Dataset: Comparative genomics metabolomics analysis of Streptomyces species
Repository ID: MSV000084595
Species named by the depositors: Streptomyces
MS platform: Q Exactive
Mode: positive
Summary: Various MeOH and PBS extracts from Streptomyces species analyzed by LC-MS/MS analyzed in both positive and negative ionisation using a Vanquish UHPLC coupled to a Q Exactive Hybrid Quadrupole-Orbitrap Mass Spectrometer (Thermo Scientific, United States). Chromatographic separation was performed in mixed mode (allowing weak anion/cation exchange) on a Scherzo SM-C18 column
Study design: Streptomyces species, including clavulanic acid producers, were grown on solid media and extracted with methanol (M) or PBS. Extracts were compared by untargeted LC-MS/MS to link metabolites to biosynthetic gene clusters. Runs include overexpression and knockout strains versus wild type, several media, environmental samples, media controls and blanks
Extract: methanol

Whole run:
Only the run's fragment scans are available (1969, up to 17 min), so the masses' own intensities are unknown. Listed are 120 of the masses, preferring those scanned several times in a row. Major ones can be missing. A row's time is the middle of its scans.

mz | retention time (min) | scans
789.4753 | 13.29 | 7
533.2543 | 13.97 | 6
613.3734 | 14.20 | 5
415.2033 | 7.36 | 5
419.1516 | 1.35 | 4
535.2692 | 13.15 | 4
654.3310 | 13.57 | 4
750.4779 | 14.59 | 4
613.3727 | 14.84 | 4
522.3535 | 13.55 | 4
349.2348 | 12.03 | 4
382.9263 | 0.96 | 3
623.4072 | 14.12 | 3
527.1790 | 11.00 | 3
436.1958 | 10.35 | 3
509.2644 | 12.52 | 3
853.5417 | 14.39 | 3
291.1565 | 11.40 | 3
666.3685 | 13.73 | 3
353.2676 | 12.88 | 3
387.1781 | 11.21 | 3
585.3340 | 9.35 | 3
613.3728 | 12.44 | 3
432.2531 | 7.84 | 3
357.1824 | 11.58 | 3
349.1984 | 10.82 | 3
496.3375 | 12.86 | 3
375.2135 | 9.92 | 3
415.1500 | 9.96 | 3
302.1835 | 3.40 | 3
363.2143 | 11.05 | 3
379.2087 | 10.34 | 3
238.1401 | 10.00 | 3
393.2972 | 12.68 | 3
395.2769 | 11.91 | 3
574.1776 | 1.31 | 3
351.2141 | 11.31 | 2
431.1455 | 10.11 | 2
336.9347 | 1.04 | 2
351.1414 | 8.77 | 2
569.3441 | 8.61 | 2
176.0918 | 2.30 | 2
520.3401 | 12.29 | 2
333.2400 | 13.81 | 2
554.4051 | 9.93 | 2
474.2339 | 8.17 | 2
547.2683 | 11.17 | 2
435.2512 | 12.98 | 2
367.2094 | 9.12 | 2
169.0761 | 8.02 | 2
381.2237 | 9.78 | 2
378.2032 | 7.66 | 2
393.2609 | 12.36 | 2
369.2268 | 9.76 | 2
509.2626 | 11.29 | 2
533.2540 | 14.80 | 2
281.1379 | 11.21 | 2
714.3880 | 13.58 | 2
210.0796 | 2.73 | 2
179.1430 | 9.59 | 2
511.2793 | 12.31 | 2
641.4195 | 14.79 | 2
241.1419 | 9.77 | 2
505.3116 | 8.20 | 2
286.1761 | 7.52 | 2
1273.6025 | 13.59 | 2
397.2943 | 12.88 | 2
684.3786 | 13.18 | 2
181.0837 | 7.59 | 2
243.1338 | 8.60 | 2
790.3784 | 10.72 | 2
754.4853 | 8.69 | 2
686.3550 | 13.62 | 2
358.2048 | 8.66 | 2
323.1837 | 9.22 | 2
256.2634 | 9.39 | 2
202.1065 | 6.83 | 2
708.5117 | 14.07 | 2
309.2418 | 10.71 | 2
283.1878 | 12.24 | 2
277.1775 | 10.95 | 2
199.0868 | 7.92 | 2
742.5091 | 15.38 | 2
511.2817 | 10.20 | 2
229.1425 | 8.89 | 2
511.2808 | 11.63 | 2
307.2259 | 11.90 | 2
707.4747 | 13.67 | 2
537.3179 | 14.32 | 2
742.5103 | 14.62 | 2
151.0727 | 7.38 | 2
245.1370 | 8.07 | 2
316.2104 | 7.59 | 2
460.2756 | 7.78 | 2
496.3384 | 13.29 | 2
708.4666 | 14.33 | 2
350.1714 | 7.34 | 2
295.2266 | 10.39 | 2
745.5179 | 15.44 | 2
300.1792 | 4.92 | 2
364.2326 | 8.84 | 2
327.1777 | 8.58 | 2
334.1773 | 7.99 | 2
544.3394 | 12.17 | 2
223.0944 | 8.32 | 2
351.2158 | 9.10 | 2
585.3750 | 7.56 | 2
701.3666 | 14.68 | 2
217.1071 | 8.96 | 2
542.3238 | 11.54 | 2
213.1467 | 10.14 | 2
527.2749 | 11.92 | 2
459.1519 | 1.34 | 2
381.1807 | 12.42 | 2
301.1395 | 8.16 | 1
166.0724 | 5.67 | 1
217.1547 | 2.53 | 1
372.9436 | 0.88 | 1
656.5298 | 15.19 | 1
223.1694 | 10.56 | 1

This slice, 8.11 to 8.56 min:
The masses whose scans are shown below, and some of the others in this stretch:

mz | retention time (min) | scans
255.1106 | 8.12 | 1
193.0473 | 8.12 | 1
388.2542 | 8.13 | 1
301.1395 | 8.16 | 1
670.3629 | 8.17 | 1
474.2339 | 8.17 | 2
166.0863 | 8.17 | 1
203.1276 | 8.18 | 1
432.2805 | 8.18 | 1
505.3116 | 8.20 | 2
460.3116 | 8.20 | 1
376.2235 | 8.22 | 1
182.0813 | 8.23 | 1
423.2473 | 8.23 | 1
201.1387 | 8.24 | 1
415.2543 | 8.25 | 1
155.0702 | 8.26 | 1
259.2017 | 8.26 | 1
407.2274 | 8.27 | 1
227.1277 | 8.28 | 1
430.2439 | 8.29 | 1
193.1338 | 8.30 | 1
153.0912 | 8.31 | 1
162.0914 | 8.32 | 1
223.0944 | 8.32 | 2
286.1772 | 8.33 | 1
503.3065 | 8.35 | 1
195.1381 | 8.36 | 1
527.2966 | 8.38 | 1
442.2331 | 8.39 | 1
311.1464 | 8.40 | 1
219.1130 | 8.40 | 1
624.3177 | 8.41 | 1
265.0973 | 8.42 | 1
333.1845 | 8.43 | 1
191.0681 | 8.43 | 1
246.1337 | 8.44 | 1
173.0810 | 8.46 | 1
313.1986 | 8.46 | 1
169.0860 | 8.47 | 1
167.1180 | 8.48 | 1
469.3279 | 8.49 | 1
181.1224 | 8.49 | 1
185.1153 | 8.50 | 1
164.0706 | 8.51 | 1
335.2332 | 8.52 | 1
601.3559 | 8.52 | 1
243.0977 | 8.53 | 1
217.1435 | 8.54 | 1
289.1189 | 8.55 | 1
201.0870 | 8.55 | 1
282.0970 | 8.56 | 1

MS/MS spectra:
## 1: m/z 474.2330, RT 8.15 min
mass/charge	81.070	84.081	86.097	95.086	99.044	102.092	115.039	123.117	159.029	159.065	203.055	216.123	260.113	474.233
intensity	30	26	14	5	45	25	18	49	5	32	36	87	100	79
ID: Tentative composition C22H36NO10+.
Assigned peaks: 474.233 C22H36NO10+ precursor; 260.113 C11H18NO6+; 216.123 C10H18NO4+; 203.055 C8H11O6+; 159.065 C7H11O4+; 159.029 C6H7O5+; 123.117 C9H15+; 115.039 C5H7O3+; 102.092 C5H12NO+; 99.044 C5H7O2+; 95.086 C7H11+; 86.097 C5H12N+; 84.081 C5H10N+; 81.070 C6H9+

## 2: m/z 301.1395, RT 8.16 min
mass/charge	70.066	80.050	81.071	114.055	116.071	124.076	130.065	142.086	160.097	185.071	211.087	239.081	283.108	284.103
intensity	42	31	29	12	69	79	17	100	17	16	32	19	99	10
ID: Ion C13H21N2O6+, likely [M+H]+ of C13H20N2O6; structure open.
Assigned peaks: 211.087 C13H11N2O+; 185.071 C11H9N2O+; 160.097 C7H14NO3+; 142.086 C7H12NO2+; 130.065 C9H8N+; 124.076 C7H10NO+; 116.071 C5H10NO2+; 114.055 C5H8NO2+; 81.071 C6H9+; 80.050 C5H6N+; 70.066 C4H8N+

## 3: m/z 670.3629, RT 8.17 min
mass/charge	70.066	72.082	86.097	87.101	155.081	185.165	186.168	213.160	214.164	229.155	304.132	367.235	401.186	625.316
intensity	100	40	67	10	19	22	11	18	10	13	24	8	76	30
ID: By mass alone: 155.081 C7H11N2O2+, 86.097 C5H12N+. No formula scored well. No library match.

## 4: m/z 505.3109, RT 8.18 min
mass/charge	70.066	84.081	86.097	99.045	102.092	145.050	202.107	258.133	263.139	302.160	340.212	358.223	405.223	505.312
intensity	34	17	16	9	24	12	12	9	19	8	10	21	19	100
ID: By mass alone: 145.050 C6H9O4+, 102.092 C5H12NO+, 99.045 C5H7O2+, 86.097 C5H12N+, 84.081 C5H10N+. No formula scored well. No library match.

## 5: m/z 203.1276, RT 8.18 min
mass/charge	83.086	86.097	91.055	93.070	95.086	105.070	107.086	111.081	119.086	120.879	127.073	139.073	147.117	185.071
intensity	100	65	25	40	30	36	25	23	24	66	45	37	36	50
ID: By mass alone: 111.081 C7H11O+, 95.086 C7H11+, 86.097 C5H12N+, 83.086 C6H11+. No formula scored well. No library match.

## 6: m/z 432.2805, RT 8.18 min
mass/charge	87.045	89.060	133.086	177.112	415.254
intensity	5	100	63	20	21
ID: Likely Nonaethylene glycol, OCCOCCOCCOCCOCCOCCOCCOCCOCCO (C18H38O10, [M+NH4]+).
Assigned peaks: 415.254 C18H39O10+; 177.112 C8H17O4+ from *CCOCCOCCOCCO; 133.086 C6H13O3+ from *CCOCCOCCO; 89.060 C4H9O2+ from *CCOCCO; 87.045 C4H7O2+
Structure candidates for C18H38O10 [M+NH4]+, most likely first: Nonaethylene glycol, OCCOCCOCCOCCOCCOCCOCCOCCOCCO, p=0.88; something else, p=0.12

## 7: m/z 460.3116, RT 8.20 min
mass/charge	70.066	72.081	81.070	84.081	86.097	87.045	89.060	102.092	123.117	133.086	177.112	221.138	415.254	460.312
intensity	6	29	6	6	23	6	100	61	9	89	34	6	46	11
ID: Tentative composition C20H46NO10+.
Assigned peaks: 460.312 C20H46NO10+ precursor; 415.254 C18H39O10+; 221.138 C10H21O5+; 177.112 C8H17O4+; 133.086 C6H13O3+; 123.117 C9H15+; 89.060 C4H9O2+; 87.045 C4H7O2+; 81.070 C6H9+

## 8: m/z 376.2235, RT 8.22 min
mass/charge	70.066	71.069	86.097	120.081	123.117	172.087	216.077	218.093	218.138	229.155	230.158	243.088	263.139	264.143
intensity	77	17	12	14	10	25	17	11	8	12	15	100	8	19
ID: The ion is C20H30N3O4+. A better scan would help confirm this.
Assigned peaks: 263.139 C14H19N2O3+; 229.155 C11H21N2O3+; 218.093 C11H12N3O2+; 216.077 C11H10N3O2+; 172.087 C10H10N3+; 123.117 C9H15+; 120.081 C8H10N+; 86.097 C5H12N+; 70.066 C4H8N+

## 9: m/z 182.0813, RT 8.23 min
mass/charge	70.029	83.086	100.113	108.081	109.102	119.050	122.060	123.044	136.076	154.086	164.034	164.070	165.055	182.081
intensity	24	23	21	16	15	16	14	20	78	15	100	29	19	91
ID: Ion C9H12NO3+, likely [M+H]+ of C9H11NO3; structure open.
Assigned peaks: 182.081 C9H12NO3+ precursor; 165.055 C9H9O3+; 154.086 C8H12NO2+; 136.076 C8H10NO+; 123.044 C7H7O2+; 122.060 C7H8NO+; 119.050 C8H7O+; 108.081 C7H10N+; 83.086 C6H11+; 70.029 C3H4NO+
Structure candidates for C9H11NO3 [M+H]+, most likely first: Tyrosine, NC(Cc1ccc(O)cc1)C(=O)O, p=0.17; something else, p=0.83

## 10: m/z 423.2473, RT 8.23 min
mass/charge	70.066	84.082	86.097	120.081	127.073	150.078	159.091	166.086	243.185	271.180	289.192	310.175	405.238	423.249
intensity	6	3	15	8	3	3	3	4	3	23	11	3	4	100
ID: Tentative composition C22H35N2O6+. A better scan would help confirm this.
Assigned peaks: 423.249 C22H35N2O6+ precursor; 405.238 C22H33N2O5+; 289.192 C17H25N2O2+; 271.180 C17H23N2O+; 166.086 C9H12NO2+; 159.091 C10H11N2+; 120.081 C8H10N+; 86.097 C5H12N+; 84.082 C5H10N+; 70.066 C4H8N+

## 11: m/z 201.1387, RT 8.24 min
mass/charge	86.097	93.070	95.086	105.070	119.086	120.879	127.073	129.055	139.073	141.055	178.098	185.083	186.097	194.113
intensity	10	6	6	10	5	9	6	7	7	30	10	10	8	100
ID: Tentative composition C13H17N2+. This spectrum alone may not be enough to confirm it. Much of the strong signal is not assigned to this ion.

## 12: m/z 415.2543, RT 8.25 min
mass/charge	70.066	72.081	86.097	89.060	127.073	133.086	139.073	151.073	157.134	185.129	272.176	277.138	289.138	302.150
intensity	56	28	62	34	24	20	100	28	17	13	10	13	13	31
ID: Appears at about the same time as scan 6, and together they fit one molecule, C18H38O10, as [M+NH4]+ there and [M+H]+ here. From this scan alone: By mass alone: 157.134 C8H17N2O+, 133.086 C6H13O3+, 89.060 C4H9O2+, 86.097 C5H12N+. No formula scored well. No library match.

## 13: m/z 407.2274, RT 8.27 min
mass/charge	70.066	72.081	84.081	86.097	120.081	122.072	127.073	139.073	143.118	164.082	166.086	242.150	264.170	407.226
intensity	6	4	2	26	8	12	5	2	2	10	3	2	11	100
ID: By mass alone: 143.118 C7H15N2O+, 122.072 C6H8N3+, 120.081 C8H10N+, 86.097 C5H12N+, 84.081 C5H10N+, 72.081 C4H10N+. No formula scored well. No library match.

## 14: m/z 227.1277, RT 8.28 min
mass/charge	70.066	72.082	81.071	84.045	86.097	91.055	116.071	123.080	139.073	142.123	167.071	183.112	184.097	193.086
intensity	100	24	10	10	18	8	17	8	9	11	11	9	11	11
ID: Precursor loses C6H10O4 to 81.071. By mass alone: 167.071 C9H11O3+, 123.080 C8H11O+, 91.055 C7H7+, 86.097 C5H12N+, 81.071 C6H9+. No formula scored well. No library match.

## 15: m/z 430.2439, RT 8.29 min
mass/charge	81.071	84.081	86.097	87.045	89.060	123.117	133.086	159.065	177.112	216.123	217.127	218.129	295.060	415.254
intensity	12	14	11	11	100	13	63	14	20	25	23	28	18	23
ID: Tentative composition C21H36NO8+. A better scan would help confirm this.
Assigned peaks: 216.123 C10H18NO4+; 177.112 C8H17O4+; 159.065 C7H11O4+; 133.086 C6H13O3+; 123.117 C9H15+; 89.060 C4H9O2+; 87.045 C4H7O2+; 86.097 C5H12N+; 84.081 C5H10N+; 81.071 C6H9+

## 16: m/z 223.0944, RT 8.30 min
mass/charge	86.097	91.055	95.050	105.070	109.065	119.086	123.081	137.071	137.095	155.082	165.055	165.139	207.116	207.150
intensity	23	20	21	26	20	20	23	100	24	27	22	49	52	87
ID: Precursor loses C3H2O3 to 137.095. By mass alone: 155.082 C7H11N2O2+, 123.081 C8H11O+, 109.065 C7H9O+, 95.050 C6H7O+, 86.097 C5H12N+. No formula scored well. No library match.

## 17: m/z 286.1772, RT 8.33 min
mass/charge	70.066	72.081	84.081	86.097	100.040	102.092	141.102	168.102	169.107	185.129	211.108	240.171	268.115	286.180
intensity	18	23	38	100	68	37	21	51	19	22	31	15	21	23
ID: Tentative composition C18H24NO2+.
Assigned peaks: 286.180 C18H24NO2+ precursor; 168.102 C9H14NO2+; 102.092 C5H12NO+; 100.040 C4H6NO2+; 86.097 C5H12N+; 84.081 C5H10N+; 72.081 C4H10N+; 70.066 C4H8N+

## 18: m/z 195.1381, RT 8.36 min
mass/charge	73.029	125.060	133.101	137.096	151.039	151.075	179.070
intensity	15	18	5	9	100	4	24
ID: The ion is C12H19O2+. Much of the strong signal is not assigned to this ion.

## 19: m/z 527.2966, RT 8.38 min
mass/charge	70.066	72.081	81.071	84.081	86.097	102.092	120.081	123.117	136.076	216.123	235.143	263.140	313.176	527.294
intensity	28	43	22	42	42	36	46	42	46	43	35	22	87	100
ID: By mass alone: 136.076 C8H10NO+, 123.117 C9H15+, 120.081 C8H10N+, 102.092 C5H12NO+, 86.097 C5H12N+, 84.081 C5H10N+, 72.081 C4H10N+, 70.066 C4H8N+. Formula candidates: C26H43N2O9+, score 0.38. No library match.

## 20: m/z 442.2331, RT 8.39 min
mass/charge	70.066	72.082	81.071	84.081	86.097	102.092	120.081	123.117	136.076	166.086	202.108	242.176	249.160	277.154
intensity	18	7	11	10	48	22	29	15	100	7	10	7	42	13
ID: Ion C24H32N3O5+, likely [M+H]+ of C24H31N3O5; structure open.
Assigned peaks: 277.154 C15H21N2O3+; 249.160 C14H21N2O2+; 242.176 C13H24NO3+; 202.108 C9H16NO4+; 166.086 C9H12NO2+; 136.076 C8H10NO+; 123.117 C9H15+; 120.081 C8H10N+; 102.092 C5H12NO+; 86.097 C5H12N+; 84.081 C5H10N+; 81.071 C6H9+; 72.082 C4H10N+; 70.066 C4H8N+
Structure candidates for C24H31N3O5 [M+H]+, most likely first: Tyr-Leu-Phe, CC(C)CC(NC(=O)C(N)Cc1ccc(O)cc1)C(=O)NC(Cc1ccccc1)C(=O)O, p=0.11; something else, p=0.89

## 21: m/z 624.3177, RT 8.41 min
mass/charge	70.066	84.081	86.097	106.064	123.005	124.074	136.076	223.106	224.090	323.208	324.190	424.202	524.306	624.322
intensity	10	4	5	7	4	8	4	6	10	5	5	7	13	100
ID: By mass alone: 136.076 C8H10NO+, 84.081 C5H10N+. No formula scored well. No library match.

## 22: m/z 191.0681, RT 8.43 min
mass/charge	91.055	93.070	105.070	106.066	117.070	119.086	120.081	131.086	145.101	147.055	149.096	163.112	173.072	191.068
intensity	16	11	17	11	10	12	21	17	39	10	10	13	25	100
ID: By mass alone: 147.055 C8H7N2O+, 119.086 C9H11+, 105.070 C8H9+, 93.070 C7H9+, 91.055 C7H7+. No formula scored well. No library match.

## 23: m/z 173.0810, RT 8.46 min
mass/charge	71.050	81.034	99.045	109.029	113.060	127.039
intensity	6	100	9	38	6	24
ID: Ion C8H13O4+, likely [M+H]+ of C8H12O4; structure open.
Assigned peaks: 127.039 C6H7O3+; 113.060 C6H9O2+; 109.029 C6H5O2+; 99.045 C5H7O2+; 81.034 C5H5O+; 71.050 C4H7O+

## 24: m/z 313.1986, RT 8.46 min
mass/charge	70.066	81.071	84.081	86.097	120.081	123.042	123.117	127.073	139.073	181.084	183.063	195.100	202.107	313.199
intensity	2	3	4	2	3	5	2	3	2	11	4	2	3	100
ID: By mass alone: 123.117 C9H15+, 120.081 C8H10N+, 86.097 C5H12N+, 84.081 C5H10N+, 81.071 C6H9+. No formula scored well. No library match.

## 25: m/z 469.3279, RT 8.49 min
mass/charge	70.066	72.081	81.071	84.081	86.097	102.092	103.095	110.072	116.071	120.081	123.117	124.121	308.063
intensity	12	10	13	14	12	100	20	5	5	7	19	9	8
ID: Tentative composition C25H45N2O6+.
Assigned peaks: 123.117 C9H15+; 120.081 C8H10N+; 116.071 C5H10NO2+; 102.092 C5H12NO+; 86.097 C5H12N+; 84.081 C5H10N+; 81.071 C6H9+; 72.081 C4H10N+; 70.066 C4H8N+

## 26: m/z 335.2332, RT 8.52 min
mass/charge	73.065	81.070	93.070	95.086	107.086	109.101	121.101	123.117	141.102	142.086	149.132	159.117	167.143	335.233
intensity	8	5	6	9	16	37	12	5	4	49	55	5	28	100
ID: Ion C19H31N2O3+, likely [M+H]+ of C19H30N2O3; structure open.
Assigned peaks: 335.233 C19H31N2O3+ precursor; 167.143 C11H19O+; 159.117 C12H15+; 149.132 C11H17+; 142.086 C7H12NO2+; 141.102 C7H13N2O+; 123.117 C9H15+; 121.101 C9H13+; 109.101 C8H13+; 107.086 C8H11+; 95.086 C7H11+; 93.070 C7H9+; 81.070 C6H9+; 73.065 C4H9O+

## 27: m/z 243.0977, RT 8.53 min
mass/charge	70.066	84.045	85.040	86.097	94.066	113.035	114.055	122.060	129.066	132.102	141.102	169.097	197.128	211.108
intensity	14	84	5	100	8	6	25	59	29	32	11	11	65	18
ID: Tentative composition C10H15N2O5+.
Assigned peaks: 169.097 C8H13N2O2+; 141.102 C7H13N2O+; 129.066 C5H9N2O2+; 122.060 C7H8NO+; 114.055 C5H8NO2+; 113.035 C4H5N2O2+; 94.066 C6H8N+; 86.097 C5H12N+; 85.040 C3H5N2O+; 84.045 C4H6NO+; 70.066 C4H8N+

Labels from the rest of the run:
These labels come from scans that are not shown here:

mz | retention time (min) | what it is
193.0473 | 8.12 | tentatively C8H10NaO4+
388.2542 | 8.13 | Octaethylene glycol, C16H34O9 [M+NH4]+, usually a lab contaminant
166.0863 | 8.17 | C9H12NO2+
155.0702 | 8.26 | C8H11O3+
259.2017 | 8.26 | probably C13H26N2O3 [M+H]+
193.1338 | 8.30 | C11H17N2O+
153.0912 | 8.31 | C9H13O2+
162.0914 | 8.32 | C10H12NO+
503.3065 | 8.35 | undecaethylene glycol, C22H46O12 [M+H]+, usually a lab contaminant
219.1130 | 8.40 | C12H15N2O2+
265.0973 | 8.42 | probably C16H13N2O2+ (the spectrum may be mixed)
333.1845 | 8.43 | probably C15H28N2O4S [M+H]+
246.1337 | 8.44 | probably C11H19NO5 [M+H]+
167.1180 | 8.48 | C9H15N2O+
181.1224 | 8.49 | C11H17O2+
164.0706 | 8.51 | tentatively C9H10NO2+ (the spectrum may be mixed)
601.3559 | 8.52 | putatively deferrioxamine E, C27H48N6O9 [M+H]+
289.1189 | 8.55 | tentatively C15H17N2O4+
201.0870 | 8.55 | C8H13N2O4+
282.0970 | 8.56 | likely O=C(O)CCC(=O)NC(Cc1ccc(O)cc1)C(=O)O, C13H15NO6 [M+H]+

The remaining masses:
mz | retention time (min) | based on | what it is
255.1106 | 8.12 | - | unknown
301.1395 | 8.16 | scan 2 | probably C13H20N2O6 [M+H]+
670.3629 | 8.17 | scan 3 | unknown
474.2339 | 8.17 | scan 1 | tentatively C22H36NO10+
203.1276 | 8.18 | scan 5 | unknown
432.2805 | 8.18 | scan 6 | likely Nonaethylene glycol, C18H38O10 [M+NH4]+, usually a lab contaminant
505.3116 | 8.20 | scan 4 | unknown
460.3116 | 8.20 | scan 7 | tentatively C20H46NO10+
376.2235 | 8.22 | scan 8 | probably C20H30N3O4+
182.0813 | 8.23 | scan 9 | probably C9H11NO3 [M+H]+
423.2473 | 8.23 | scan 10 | tentatively C22H35N2O6+
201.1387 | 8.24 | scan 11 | tentatively C13H17N2+ (the spectrum may be mixed)
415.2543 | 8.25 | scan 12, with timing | probably [M+H]+ of the molecule that gives 432.2805 (likely Nonaethylene glycol), usually a lab contaminant
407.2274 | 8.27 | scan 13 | unknown
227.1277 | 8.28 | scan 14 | unknown
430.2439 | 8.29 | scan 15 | tentatively C21H36NO8+
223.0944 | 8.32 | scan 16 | unknown
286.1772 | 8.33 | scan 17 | tentatively C18H24NO2+
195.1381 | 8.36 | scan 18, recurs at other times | probably C12H19O2+ (the spectrum may be mixed) (perhaps background, or a peak's tail)
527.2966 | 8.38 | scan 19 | unknown
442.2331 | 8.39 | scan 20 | probably C24H31N3O5 [M+H]+
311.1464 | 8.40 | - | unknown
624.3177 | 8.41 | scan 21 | unknown
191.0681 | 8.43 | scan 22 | unknown
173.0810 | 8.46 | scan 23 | probably C8H12O4 [M+H]+
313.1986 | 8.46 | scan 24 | unknown
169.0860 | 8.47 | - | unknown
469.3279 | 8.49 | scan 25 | tentatively C25H45N2O6+
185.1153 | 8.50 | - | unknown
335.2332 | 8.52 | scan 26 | probably C19H30N2O3 [M+H]+
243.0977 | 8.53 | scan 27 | tentatively C10H15N2O5+
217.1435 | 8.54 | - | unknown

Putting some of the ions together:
- At 8.18 min, 2 masses probably come from one molecule, likely Nonaethylene glycol (C18H38O10), usually a lab contaminant: 432.2805 [M+NH4]+ and 415.2543 [M+H]+.